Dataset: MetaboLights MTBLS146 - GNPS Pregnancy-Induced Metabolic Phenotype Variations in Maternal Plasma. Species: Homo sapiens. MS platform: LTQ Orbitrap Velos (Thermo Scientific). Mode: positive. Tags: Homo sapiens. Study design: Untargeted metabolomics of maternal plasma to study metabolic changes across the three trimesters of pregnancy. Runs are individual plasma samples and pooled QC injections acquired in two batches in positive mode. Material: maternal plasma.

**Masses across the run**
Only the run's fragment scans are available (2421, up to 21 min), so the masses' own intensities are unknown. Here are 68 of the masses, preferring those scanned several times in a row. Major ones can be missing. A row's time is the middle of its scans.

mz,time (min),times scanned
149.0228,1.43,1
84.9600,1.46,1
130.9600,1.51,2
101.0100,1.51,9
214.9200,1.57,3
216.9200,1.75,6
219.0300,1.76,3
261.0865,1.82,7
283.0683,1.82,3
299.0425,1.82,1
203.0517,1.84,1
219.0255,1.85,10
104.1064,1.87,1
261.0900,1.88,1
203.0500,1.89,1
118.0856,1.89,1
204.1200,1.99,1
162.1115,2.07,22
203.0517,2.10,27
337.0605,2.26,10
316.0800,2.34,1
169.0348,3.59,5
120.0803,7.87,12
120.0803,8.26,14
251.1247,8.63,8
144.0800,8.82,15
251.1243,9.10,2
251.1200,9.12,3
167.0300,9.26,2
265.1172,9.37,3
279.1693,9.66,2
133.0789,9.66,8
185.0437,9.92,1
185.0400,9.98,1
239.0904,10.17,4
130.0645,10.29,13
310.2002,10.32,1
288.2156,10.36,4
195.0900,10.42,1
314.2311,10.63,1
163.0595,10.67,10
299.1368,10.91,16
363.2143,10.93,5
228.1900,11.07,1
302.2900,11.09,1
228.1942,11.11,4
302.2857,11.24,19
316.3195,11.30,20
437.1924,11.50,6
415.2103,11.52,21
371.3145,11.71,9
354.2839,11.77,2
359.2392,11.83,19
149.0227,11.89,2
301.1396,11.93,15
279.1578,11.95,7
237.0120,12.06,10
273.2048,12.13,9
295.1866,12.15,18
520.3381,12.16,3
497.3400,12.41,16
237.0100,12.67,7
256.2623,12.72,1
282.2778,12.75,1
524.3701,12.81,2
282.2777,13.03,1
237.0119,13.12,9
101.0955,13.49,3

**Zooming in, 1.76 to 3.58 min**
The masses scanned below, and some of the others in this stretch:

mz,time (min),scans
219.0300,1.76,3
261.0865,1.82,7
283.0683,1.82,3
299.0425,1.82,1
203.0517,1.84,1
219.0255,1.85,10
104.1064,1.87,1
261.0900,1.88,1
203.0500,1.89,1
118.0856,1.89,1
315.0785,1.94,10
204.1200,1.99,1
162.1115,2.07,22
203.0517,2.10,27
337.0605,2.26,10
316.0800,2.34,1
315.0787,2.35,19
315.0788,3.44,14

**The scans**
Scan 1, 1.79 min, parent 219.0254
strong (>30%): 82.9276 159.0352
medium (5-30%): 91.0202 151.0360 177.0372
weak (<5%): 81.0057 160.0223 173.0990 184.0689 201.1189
Likely inorganic or metal-containing ion. This scan alone may not settle the call.

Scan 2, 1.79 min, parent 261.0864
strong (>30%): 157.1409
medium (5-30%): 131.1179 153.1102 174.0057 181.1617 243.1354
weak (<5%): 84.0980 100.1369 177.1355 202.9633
Ion formula C8H18N2NaO4S+; adduct and structure open. This scan alone may not settle the call. Much of the strong signal is not assigned to this ion.

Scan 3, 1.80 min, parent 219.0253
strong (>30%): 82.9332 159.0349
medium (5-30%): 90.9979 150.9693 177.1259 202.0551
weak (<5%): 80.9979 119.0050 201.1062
Likely inorganic or metal-containing ion. This scan alone may not settle the call.

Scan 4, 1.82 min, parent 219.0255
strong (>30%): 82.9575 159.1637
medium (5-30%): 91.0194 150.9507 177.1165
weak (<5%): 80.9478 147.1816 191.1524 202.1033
Likely inorganic or metal-containing ion. This scan alone may not settle the call.

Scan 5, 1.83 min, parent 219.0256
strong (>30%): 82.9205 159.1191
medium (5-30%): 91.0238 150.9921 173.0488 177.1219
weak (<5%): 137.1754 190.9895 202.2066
Likely inorganic or metal-containing ion. This scan alone may not settle the call.

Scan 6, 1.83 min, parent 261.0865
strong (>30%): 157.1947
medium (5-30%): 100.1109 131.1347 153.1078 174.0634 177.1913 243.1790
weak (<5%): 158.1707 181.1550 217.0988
Ion formula C8H18N2NaO4S+; adduct and structure open. This scan alone may not settle the call. Much of the strong signal is not assigned to this ion.

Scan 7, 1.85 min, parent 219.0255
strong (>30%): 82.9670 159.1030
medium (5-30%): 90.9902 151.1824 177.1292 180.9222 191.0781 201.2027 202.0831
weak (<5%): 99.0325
Likely inorganic or metal-containing ion. This scan alone may not settle the call.

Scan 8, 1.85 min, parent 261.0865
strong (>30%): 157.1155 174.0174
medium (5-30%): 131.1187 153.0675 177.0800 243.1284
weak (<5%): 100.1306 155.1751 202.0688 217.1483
Ion formula C8H18N2NaO4S+; adduct and structure open. This scan alone may not settle the call.

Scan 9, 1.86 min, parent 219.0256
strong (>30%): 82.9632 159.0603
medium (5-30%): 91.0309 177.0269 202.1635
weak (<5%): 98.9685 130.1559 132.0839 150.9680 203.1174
Likely inorganic or metal-containing ion. This scan alone may not settle the call.

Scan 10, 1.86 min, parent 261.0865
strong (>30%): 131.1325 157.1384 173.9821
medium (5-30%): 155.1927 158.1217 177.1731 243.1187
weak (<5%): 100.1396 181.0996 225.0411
Ion formula C8H18N2NaO4S+; adduct and structure open. This scan alone may not settle the call. Much of the strong signal is not assigned to this ion.

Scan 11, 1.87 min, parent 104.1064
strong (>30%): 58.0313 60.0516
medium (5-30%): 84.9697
Best ion formula, uncertain: C5H14NO+. Much of the strong signal is not assigned to this ion.

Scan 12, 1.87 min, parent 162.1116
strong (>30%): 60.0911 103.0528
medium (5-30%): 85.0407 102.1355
Ion formula C7H16NO3+; adduct and structure open. This scan alone may not settle the call. Much of the strong signal is not assigned to this ion.

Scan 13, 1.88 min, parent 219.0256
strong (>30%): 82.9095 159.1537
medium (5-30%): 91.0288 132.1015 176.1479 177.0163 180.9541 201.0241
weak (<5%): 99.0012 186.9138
Likely inorganic or metal-containing ion. This scan alone may not settle the call.

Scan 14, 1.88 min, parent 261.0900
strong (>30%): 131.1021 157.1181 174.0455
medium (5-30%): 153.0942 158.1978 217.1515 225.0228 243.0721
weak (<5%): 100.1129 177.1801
Best ion formula, uncertain: C8H18N2NaO4S+. This scan alone may not settle the call.

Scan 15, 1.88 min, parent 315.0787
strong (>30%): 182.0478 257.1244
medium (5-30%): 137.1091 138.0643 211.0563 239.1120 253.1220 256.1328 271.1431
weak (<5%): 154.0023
Ion formula C10H16N2NaO8+; adduct and structure open. This scan alone may not settle the call. Much of the strong signal is not assigned to this ion.

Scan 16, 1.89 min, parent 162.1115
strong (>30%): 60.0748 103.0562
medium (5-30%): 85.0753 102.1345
Best ion formula, uncertain: C7H16NO3+. This scan alone may not settle the call. Much of the strong signal is not assigned to this ion.

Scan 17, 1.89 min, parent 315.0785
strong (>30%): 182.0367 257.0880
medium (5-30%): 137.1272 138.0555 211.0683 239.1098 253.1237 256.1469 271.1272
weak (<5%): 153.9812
Likely EDTA, O=C(O)CN(CCN(CC(=O)O)CC(=O)O)CC(=O)O (C10H16N2O8, [M+Na]+). This scan alone may not settle the call.
Candidates for C10H16N2O8 [M+Na]+, with the chance of each: EDTA, O=C(O)CN(CCN(CC(=O)O)CC(=O)O)CC(=O)O: 0.73; not listed: 0.27
Annotated peaks: 138.0555 C7H8NO2+; 211.0683 C7H12N2NaO4+

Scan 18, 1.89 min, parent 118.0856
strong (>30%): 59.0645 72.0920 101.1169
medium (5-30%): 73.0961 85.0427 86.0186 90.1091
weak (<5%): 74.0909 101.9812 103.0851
Best ion formula, uncertain: C5H12NO2+. Much of the strong signal is not assigned to this ion.

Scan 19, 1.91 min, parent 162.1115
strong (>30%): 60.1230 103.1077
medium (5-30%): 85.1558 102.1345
Best ion formula, uncertain: C7H16NO3+. This scan alone may not settle the call. Much of the strong signal is not assigned to this ion.

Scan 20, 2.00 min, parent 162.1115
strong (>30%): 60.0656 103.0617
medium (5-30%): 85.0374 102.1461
Best ion formula, uncertain: C7H16NO3+. Much of the strong signal is not assigned to this ion.

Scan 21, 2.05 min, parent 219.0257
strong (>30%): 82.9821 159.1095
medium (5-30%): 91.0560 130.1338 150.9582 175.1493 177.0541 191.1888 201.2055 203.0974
Likely inorganic or metal-containing ion. This scan alone may not settle the call.

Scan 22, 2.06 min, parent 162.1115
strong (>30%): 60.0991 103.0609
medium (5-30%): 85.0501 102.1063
Best ion formula, uncertain: C7H16NO3+. This scan alone may not settle the call. Much of the strong signal is not assigned to this ion.

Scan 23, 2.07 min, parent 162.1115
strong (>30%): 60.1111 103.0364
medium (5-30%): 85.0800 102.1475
Best ion formula, uncertain: C7H16NO3+. This scan alone may not settle the call. Much of the strong signal is not assigned to this ion.

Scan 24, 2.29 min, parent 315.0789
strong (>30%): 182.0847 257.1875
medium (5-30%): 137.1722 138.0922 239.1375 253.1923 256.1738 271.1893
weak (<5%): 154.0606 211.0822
Best ion formula, uncertain: C10H16N2NaO8+. This scan alone may not settle the call. Much of the strong signal is not assigned to this ion.

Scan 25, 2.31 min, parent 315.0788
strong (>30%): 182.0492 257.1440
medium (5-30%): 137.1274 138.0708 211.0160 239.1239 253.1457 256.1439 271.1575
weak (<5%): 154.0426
Best ion formula, uncertain: C10H16N2NaO8+. This scan alone may not settle the call. Much of the strong signal is not assigned to this ion.

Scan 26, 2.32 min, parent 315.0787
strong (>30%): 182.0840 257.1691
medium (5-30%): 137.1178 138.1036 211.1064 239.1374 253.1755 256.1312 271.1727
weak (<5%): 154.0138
Ion formula C10H16N2NaO8+; adduct and structure open. This scan alone may not settle the call. Much of the strong signal is not assigned to this ion.

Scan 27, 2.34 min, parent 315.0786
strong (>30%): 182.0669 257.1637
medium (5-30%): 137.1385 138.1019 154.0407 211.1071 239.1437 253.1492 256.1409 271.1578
Best ion formula, uncertain: C10H16N2NaO8+. This scan alone may not settle the call. Much of the strong signal is not assigned to this ion.

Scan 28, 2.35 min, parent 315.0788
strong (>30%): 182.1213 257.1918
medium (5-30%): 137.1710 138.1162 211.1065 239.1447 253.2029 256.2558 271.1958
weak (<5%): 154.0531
Best ion formula, uncertain: C10H16N2NaO8+. This scan alone may not settle the call. Much of the strong signal is not assigned to this ion.

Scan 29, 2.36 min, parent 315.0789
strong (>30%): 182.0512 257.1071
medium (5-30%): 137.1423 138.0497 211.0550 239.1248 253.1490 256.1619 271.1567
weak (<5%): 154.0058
Ion formula C10H16N2NaO8+; adduct and structure open. This scan alone may not settle the call. Much of the strong signal is not assigned to this ion.

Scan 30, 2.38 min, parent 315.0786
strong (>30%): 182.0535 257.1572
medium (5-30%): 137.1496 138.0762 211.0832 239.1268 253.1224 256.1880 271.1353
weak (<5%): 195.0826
Best ion formula, uncertain: C10H16N2NaO8+. This scan alone may not settle the call. Much of the strong signal is not assigned to this ion.

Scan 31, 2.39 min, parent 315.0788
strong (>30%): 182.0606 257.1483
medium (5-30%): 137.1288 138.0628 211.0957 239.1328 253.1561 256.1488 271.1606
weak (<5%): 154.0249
Best ion formula, uncertain: C10H16N2NaO8+. This scan alone may not settle the call. Much of the strong signal is not assigned to this ion.

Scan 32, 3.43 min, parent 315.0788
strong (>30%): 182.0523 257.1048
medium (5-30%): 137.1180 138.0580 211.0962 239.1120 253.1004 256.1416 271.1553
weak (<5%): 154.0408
Best ion formula, uncertain: C10H16N2NaO8+. This scan alone may not settle the call. Much of the strong signal is not assigned to this ion.

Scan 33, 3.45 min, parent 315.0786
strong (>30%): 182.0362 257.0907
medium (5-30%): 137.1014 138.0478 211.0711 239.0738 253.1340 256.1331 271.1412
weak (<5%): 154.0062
Best ion formula, uncertain: C10H16N2NaO8+. This scan alone may not settle the call. Much of the strong signal is not assigned to this ion.

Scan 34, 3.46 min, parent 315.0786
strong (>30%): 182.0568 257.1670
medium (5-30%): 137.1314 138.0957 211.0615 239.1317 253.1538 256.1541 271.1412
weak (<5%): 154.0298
Best ion formula, uncertain: C10H16N2NaO8+. This scan alone may not settle the call. Much of the strong signal is not assigned to this ion.

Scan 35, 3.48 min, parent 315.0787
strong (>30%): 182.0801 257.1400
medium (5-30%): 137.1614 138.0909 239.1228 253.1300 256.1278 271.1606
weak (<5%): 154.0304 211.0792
Ion formula C10H16N2NaO8+; adduct and structure open. This scan alone may not settle the call. Much of the strong signal is not assigned to this ion.

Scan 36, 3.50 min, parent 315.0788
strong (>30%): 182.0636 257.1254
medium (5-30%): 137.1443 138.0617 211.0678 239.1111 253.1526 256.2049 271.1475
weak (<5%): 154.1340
Best ion formula, uncertain: C10H16N2NaO8+. This scan alone may not settle the call. Much of the strong signal is not assigned to this ion.

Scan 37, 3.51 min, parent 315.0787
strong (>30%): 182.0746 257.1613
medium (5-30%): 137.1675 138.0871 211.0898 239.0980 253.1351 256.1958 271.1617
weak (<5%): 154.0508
Best ion formula, uncertain: C10H16N2NaO8+. This scan alone may not settle the call. Much of the strong signal is not assigned to this ion.

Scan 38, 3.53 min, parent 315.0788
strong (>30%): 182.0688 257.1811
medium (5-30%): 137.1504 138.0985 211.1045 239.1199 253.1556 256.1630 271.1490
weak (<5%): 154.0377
Best ion formula, uncertain: C10H16N2NaO8+. This scan alone may not settle the call. Much of the strong signal is not assigned to this ion.

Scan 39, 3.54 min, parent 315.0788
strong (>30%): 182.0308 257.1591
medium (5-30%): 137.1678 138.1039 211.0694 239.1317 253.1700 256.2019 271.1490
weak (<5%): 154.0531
Best ion formula, uncertain: C10H16N2NaO8+. This scan alone may not settle the call. Much of the strong signal is not assigned to this ion.

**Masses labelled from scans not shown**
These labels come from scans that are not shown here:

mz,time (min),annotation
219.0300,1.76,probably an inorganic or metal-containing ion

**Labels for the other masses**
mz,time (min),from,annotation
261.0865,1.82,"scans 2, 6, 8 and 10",probably C8H18N2NaO4S+ (the spectrum may be mixed)
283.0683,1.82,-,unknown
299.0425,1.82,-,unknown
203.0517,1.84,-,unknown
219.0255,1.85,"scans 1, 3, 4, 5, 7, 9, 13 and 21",probably an inorganic or metal-containing ion
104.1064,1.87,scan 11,tentatively C5H14NO+ (the spectrum may be mixed)
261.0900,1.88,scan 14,tentatively C8H18N2NaO4S+
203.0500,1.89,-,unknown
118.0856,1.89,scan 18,tentatively C5H12NO2+ (the spectrum may be mixed)
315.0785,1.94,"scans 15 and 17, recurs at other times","likely EDTA, C10H16N2O8 [M+Na]+, usually a lab contaminant (perhaps background, or a peak's tail)"
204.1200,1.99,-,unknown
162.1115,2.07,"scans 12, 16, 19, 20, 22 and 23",probably C7H16NO3+ (the spectrum may be mixed)
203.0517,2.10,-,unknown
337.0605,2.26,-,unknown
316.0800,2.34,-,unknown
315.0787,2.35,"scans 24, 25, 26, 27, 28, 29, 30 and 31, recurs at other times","tentatively C10H16N2NaO8+ (the spectrum may be mixed) (perhaps background, or a peak's tail)"
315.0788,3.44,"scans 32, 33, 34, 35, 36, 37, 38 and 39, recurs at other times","tentatively C10H16N2NaO8+ (the spectrum may be mixed) (perhaps background, or a peak's tail)"